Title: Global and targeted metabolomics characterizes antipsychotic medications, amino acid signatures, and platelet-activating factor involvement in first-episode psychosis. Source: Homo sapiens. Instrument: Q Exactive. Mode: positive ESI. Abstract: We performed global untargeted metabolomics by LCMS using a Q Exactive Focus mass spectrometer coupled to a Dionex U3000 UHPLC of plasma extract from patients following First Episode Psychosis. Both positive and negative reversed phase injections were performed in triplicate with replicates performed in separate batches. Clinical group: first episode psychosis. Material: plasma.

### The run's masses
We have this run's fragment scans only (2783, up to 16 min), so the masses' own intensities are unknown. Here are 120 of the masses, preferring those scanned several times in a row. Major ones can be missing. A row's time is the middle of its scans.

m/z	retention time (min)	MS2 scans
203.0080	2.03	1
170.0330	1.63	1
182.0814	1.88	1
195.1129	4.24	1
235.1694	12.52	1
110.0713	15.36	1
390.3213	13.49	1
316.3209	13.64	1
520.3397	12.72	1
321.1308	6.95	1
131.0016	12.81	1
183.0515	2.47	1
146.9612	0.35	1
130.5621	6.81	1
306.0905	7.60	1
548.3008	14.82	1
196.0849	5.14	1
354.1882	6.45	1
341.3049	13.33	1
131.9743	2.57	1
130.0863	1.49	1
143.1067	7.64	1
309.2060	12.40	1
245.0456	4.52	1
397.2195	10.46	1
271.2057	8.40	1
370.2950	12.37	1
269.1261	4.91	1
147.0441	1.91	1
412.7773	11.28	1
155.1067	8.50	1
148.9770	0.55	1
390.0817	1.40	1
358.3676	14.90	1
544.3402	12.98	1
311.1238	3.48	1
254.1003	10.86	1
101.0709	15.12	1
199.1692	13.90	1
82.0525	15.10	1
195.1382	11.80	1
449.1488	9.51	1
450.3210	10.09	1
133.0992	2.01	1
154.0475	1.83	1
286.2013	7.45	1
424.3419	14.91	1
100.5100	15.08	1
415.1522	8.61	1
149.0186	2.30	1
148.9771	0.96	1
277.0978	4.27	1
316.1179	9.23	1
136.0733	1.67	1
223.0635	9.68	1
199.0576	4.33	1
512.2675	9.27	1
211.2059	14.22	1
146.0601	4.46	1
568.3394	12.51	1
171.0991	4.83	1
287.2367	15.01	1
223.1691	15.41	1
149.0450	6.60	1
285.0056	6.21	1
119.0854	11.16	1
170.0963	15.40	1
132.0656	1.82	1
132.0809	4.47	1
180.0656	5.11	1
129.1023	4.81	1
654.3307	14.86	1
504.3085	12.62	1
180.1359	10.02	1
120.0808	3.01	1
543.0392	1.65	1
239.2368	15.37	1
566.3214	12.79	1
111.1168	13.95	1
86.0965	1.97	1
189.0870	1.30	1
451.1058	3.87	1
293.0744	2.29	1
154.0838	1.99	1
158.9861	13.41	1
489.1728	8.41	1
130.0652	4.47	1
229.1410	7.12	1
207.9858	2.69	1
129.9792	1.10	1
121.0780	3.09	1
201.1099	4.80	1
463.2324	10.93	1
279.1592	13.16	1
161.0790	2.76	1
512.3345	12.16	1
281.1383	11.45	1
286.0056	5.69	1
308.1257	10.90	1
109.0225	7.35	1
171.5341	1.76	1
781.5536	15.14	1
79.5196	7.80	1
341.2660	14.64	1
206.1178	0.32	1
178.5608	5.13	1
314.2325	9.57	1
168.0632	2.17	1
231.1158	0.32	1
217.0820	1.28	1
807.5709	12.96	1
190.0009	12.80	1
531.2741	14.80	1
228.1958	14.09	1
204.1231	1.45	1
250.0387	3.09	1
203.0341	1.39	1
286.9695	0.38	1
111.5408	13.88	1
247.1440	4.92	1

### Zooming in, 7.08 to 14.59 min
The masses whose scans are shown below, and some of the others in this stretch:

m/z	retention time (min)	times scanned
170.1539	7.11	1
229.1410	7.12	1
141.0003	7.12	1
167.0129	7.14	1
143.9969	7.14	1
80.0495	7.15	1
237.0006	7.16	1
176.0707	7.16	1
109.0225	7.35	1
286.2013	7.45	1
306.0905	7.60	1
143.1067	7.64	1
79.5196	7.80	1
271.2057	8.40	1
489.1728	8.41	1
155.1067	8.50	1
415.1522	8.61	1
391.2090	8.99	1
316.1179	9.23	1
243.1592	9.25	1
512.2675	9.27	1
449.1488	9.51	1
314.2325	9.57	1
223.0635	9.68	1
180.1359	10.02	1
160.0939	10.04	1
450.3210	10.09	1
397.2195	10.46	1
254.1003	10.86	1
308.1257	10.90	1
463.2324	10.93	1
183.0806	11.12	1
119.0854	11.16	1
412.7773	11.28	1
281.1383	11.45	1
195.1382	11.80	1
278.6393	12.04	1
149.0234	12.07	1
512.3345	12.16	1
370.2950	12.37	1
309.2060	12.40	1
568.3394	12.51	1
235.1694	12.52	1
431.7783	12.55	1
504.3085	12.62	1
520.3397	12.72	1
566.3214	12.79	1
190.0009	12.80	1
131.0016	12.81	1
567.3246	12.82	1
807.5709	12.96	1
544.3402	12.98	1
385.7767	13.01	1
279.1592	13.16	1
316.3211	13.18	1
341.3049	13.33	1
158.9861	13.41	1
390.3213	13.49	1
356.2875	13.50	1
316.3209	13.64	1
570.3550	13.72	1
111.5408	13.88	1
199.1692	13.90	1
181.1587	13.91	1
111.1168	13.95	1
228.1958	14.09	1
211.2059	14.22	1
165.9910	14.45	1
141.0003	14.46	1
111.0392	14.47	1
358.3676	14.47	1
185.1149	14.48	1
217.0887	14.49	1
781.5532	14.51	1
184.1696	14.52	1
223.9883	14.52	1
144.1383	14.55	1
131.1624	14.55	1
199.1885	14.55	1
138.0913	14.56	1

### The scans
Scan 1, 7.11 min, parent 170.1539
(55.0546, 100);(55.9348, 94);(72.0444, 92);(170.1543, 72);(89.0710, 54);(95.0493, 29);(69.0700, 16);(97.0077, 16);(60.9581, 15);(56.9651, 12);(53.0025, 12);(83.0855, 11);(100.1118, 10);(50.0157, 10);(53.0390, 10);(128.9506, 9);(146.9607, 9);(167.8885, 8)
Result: C10H20NO+; most likely C10H19NO as [M+H]+. No structure assigned. (p = 0.79).
Peak formulas, by exact mass:
53.0025 C3HO+
53.0390 C4H5+ (loss of C6H15NO)
55.0546 C4H7+ (loss of C6H13NO)
69.0700 C5H9+ (loss of C5H11NO)
72.0444 C3H6NO+ (loss of C7H14)
83.0855 C6H11+ (loss of C4H9NO)
100.1118 C6H14N+ (loss of C4H6O)
170.1543 C10H20NO+ precursor

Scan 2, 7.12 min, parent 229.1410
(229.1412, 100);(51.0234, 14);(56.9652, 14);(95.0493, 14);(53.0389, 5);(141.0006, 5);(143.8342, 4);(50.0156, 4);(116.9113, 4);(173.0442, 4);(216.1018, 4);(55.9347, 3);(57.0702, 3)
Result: C10H22NaO4+; most likely C10H22O4 as [M+Na]+. No structure assigned. This ion alone may not settle the call. (p = 0.73).
Peak formulas, by exact mass:
50.0156 C4H2+•
51.0234 C4H3+
53.0389 C4H5+
57.0702 C4H9+ (loss of C6H13NaO4)
95.0493 C6H7O+
229.1412 C10H22NaO4+ precursor

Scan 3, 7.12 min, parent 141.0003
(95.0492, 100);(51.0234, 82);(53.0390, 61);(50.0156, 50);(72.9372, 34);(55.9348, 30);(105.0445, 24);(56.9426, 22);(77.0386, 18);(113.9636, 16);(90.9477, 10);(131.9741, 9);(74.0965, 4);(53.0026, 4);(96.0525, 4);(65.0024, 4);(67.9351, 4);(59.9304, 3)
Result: Composition C6H5O2S+; not identified further. Much of the strong signal is not assigned to this ion.

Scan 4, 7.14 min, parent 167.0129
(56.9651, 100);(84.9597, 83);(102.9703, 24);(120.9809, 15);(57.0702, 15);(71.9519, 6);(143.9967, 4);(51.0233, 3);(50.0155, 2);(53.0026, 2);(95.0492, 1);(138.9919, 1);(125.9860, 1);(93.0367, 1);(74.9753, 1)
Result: Reads as inorganic or metal-containing ion. (p = 0.80)

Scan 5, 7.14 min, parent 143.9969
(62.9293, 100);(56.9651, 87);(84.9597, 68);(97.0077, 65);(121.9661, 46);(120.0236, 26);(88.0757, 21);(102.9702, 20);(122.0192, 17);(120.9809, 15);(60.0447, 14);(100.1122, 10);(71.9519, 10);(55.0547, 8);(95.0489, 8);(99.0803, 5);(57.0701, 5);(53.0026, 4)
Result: Reads as inorganic or metal-containing ion. This scan alone may not settle the call. (p = 0.78)

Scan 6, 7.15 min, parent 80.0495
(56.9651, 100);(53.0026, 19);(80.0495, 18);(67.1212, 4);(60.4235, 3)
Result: Best ion formula, uncertain: C5H6N+. This scan alone may not settle the call. Much of the strong signal is not assigned to this ion.

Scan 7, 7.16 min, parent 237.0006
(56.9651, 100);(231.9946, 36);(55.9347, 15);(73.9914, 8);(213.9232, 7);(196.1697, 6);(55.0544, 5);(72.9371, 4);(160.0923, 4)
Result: Reads as inorganic or metal-containing ion. (p = 0.80)

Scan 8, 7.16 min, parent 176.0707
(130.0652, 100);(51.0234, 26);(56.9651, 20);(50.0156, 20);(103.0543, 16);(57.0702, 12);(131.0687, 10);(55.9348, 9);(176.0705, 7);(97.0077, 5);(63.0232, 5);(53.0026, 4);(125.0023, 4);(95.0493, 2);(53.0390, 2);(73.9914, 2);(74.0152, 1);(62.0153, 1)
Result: [M+H]+ of C10H9NO2; best candidate, uncertain: Indole-3-acetic acid, O=C(O)Cc1c[nH]c2ccccc12. (p = 0.62).
Peak formulas, by exact mass:
50.0156 C4H2+•
51.0234 C4H3+ (loss of C6H7NO2)
63.0232 C5H3+ (loss of C5H7NO2)
103.0543 C8H7+ (loss of C2H3NO2)
130.0652 C9H8N+ (loss of CH2O2)
176.0705 C10H10NO2+ precursor
Ranked candidates for C10H9NO2 [M+H]+:
0.62 Indole-3-acetic acid, O=C(O)Cc1c[nH]c2ccccc12
0.38 not listed

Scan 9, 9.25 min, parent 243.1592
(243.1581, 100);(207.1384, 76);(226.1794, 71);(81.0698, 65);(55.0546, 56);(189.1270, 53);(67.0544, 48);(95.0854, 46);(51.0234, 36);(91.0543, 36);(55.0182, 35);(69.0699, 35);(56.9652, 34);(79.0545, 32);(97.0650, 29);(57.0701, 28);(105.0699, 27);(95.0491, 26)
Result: C13H23O4+; most likely C13H22O4 as [M+H]+. No structure assigned. (p = 0.82).
Peak formulas, by exact mass:
51.0234 C4H3+ (loss of C9H20O4)
55.0182 C3H3O+ (loss of C10H20O3)
55.0546 C4H7+ (loss of C9H16O4)
57.0701 C4H9+ (loss of C9H14O4)
67.0544 C5H7+ (loss of C8H16O4)
69.0699 C5H9+ (loss of C8H14O4)
79.0545 C6H7+ (loss of C7H16O4)
81.0698 C6H9+ (loss of C7H14O4)
91.0543 C7H7+
95.0491 C6H7O+ (loss of C7H16O3)
95.0854 C7H11+ (loss of C6H12O4)
97.0650 C6H9O+ (loss of C7H14O3)
105.0699 C8H9+
189.1270 C13H17O+ (loss of 3 H2O)
207.1384 C13H19O2+ (loss of 2 H2O)
243.1581 C13H23O4+ precursor

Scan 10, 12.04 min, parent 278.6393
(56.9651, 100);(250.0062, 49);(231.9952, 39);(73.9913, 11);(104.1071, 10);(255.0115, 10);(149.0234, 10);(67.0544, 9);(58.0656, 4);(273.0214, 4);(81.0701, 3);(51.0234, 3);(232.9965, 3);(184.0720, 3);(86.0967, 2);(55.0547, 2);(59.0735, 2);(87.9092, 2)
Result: Low-mass fragments fit 67.0544 C5H7+.

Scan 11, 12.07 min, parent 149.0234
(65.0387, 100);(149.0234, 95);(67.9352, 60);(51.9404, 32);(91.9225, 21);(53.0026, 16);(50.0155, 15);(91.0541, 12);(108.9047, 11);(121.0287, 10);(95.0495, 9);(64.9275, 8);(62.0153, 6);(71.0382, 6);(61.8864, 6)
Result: Composition C8H5O3+; not identified further.

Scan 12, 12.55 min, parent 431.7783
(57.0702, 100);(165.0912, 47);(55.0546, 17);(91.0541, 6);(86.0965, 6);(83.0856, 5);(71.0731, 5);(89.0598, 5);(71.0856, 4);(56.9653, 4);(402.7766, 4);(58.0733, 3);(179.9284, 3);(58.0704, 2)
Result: Low-mass fragments fit 91.0541 C7H7+, 86.0965 C5H12N+, 57.0702 C4H9+, 55.0546 C4H7+.

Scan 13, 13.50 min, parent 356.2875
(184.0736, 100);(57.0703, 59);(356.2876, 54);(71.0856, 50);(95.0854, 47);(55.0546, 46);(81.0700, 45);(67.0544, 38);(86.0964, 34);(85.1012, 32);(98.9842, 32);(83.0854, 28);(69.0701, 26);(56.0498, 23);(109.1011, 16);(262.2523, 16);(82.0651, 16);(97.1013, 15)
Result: Low-mass fragments fit 109.1011 C8H13+, 97.1013 C7H13+, 95.0854 C7H11+, 86.0964 C5H12N+, 85.1012 C6H13+, 83.0854 C6H11+, 82.0651 C5H8N+, 81.0700 C6H9+, 71.0856 C5H11+, 69.0701 C5H9+, 67.0544 C5H7+, 57.0703 C4H9+, 56.0498 C3H6N+, 55.0546 C4H7+.

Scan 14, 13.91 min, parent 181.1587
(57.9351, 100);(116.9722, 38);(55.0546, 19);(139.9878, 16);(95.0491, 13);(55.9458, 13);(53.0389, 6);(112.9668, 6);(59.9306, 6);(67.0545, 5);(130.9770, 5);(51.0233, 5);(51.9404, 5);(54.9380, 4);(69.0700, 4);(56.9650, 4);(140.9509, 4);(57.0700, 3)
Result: Best ion formula, uncertain: C12H21O+. Much of the strong signal is not assigned to this ion.

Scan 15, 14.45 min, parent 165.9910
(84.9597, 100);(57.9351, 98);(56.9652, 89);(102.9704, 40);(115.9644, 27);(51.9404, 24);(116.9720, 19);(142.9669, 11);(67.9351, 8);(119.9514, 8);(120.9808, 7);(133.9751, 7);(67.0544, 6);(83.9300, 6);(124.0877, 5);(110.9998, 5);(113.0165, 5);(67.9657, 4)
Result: Reads as inorganic or metal-containing ion. (p = 0.80)

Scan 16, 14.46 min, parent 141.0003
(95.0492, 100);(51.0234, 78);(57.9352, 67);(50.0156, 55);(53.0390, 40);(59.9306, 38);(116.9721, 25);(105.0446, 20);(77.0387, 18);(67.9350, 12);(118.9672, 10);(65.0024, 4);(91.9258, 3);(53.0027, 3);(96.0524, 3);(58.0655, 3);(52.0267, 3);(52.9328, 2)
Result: Composition C6H5O2S+; not identified further. Much of the strong signal is not assigned to this ion.

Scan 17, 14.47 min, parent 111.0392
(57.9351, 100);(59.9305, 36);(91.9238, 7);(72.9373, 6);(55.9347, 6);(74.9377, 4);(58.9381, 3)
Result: Reads as inorganic or metal-containing ion. (p = 0.80)

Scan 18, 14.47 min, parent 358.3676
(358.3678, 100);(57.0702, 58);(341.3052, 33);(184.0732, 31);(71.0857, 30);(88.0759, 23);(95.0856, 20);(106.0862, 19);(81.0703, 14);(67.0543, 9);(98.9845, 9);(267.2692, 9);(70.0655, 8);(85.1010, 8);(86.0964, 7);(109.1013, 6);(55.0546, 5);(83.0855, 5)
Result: Low-mass fragments fit 109.1013 C8H13+, 106.0862 C4H12NO2+, 95.0856 C7H11+, 88.0759 C4H10NO+, 86.0964 C5H12N+, 85.1010 C6H13+, 83.0855 C6H11+, 81.0703 C6H9+, 71.0857 C5H11+, 70.0655 C4H8N+, 67.0543 C5H7+, 57.0702 C4H9+, 55.0546 C4H7+.

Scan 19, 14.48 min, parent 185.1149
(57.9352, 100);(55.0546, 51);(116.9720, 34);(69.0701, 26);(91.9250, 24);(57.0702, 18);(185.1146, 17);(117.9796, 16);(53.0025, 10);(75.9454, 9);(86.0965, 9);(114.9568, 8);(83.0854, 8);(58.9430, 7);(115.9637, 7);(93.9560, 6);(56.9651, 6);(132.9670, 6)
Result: Low-mass fragments fit 57.0702 C4H9+.

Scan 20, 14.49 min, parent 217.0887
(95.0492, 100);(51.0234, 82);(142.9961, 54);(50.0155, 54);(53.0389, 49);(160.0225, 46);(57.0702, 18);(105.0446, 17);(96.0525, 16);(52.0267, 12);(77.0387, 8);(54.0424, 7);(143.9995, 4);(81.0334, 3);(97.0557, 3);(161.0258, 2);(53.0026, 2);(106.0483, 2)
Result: Low-mass fragments fit 95.0492 C6H7O+, 57.0702 C4H9+, 53.0389 C4H5+, 51.0234 C4H3+.

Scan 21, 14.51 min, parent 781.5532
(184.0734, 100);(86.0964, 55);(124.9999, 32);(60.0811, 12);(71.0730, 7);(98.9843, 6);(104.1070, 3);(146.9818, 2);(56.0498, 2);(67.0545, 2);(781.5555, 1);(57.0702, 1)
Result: Low-mass fragments fit 86.0964 C5H12N+, 60.0811 C3H10N+.

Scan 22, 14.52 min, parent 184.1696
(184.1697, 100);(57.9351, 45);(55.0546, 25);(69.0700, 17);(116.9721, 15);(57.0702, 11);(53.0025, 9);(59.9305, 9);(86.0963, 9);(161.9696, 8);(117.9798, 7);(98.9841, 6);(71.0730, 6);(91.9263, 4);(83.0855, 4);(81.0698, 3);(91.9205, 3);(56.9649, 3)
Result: Best ion formula, uncertain: C11H22NO+.

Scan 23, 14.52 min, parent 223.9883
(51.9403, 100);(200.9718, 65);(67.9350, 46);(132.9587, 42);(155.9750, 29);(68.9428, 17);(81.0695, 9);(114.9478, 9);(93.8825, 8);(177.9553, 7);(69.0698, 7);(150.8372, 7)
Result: Reads as inorganic or metal-containing ion. (p = 0.80)

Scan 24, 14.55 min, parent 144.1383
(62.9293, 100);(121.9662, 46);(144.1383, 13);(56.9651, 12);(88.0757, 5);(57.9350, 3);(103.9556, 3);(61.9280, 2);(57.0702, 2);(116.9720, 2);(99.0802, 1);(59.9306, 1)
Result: Best ion formula, uncertain: C8H18NO+. The call may need more than this one scan. Much of the strong signal is not assigned to this ion.

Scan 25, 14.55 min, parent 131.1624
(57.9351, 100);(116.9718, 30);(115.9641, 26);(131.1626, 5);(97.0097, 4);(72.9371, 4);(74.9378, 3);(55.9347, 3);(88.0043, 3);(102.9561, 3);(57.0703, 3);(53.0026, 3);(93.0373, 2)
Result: Reads as inorganic or metal-containing ion. (p = 0.80)

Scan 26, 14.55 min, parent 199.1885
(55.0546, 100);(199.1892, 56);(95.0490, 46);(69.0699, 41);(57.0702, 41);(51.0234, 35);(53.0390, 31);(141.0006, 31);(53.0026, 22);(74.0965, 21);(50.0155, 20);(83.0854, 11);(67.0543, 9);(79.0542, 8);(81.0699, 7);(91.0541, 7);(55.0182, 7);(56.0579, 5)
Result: C12H24NO+; most likely C12H23NO as [M+H]+. No structure assigned. What was isolated is the M+1 isotope of that ion. (p = 0.92)

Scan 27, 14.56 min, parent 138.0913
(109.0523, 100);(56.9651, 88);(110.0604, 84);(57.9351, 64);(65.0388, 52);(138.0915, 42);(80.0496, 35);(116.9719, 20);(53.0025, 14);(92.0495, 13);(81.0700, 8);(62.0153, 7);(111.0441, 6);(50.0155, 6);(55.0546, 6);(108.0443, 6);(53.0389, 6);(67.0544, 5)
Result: [M+H]+ of C8H11NO; best candidate, uncertain: p-phenetidine, CCOc1ccc(N)cc1. (p = 0.61).
Peak formulas, by exact mass:
53.0025 C3HO+ (loss of C5H11N)
53.0389 C4H5+ (loss of C4H7NO)
55.0546 C4H7+ (loss of C4H5NO)
65.0388 C5H5+ (loss of C3H7NO)
67.0544 C5H7+ (loss of C3H5NO)
80.0496 C5H6N+ (loss of C3H6O)
81.0700 C6H9+ (loss of C2H3NO)
92.0495 C6H6N+ (loss of C2H6O)
108.0443 C6H6NO+ (loss of C2H6)
109.0523 C6H7NO+•
110.0604 C6H8NO+ (loss of C2H4)
138.0915 C8H12NO+ precursor
Ranked candidates for C8H11NO [M+H]+:
0.61 p-phenetidine, CCOc1ccc(N)cc1
0.05 o-phenetidine, CCOc1ccccc1N
0.34 not listed

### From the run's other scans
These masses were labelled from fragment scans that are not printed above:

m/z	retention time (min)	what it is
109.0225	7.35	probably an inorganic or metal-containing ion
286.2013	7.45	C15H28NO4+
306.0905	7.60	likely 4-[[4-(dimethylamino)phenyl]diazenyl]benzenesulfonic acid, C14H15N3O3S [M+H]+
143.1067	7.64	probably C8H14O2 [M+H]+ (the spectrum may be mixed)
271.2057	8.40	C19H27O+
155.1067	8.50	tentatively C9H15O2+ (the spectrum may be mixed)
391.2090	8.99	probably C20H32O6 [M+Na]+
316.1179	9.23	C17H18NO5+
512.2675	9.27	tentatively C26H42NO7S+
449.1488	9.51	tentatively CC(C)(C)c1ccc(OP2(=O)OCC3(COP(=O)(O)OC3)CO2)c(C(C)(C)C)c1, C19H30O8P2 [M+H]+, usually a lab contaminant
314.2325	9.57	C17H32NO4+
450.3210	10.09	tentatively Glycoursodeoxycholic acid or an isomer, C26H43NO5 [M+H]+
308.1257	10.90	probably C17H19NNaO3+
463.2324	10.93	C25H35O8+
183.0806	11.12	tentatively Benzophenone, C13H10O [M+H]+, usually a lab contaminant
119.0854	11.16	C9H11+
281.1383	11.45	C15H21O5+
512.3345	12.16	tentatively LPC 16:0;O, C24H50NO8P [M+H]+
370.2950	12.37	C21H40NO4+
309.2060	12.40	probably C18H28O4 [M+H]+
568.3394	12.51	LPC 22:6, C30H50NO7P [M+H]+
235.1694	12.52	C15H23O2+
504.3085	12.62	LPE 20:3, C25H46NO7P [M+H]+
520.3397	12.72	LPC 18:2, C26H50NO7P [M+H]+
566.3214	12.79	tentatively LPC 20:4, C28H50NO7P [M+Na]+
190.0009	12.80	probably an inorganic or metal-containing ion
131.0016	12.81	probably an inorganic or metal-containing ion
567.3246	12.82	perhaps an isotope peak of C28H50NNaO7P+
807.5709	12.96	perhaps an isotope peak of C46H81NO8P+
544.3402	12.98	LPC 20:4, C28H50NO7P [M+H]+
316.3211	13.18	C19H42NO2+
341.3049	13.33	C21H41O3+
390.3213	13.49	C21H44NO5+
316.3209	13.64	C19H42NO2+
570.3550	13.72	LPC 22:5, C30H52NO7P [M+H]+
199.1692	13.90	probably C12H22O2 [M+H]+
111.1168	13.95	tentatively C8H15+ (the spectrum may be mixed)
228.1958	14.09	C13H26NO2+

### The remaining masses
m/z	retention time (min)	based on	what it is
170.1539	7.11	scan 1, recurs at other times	probably C10H19NO [M+H]+ (perhaps background, or a peak's tail)
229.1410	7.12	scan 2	probably C10H22O4 [M+Na]+
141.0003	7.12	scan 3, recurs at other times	probably C6H5O2S+ (the spectrum may be mixed) (perhaps background, or a peak's tail)
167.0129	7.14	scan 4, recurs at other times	probably an inorganic or metal-containing ion (perhaps background, or a peak's tail)
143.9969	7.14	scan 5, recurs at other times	probably an inorganic or metal-containing ion (perhaps background, or a peak's tail)
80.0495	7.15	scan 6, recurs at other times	tentatively C5H6N+ (the spectrum may be mixed) (perhaps background, or a peak's tail)
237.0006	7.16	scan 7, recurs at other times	probably an inorganic or metal-containing ion (perhaps background, or a peak's tail)
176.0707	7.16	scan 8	tentatively Indole-3-acetic acid, C10H9NO2 [M+H]+
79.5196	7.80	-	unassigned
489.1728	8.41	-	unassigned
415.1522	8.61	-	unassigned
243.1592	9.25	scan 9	probably C13H22O4 [M+H]+
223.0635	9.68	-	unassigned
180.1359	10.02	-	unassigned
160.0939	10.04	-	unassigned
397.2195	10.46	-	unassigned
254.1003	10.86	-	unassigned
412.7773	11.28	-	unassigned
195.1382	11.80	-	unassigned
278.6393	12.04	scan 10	unassigned
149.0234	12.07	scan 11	probably C8H5O3+
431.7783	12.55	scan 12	unassigned
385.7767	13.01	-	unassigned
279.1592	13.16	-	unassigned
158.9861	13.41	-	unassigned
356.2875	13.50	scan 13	unassigned
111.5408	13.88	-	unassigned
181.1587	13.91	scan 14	tentatively C12H21O+ (the spectrum may be mixed)
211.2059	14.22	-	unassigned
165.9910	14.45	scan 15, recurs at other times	probably an inorganic or metal-containing ion (perhaps background, or a peak's tail)
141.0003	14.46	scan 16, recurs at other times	probably C6H5O2S+ (the spectrum may be mixed) (perhaps background, or a peak's tail)
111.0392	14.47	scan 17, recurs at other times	probably an inorganic or metal-containing ion (perhaps background, or a peak's tail)
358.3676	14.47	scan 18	unassigned
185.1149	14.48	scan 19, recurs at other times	unassigned (perhaps background, or a peak's tail)
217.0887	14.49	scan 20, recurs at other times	unassigned (perhaps background, or a peak's tail)
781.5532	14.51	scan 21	unassigned
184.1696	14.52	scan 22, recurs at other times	tentatively C11H22NO+ (perhaps background, or a peak's tail)
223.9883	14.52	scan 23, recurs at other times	probably an inorganic or metal-containing ion (perhaps background, or a peak's tail)
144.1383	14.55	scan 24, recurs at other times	tentatively C8H18NO+ (the spectrum may be mixed) (perhaps background, or a peak's tail)
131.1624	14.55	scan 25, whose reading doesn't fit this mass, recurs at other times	unassigned (perhaps background, or a peak's tail)
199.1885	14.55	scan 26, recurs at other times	perhaps an isotope peak of C12H24NO+ (perhaps background, or a peak's tail)
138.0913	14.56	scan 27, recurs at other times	tentatively p-phenetidine, C8H11NO [M+H]+ (perhaps background, or a peak's tail)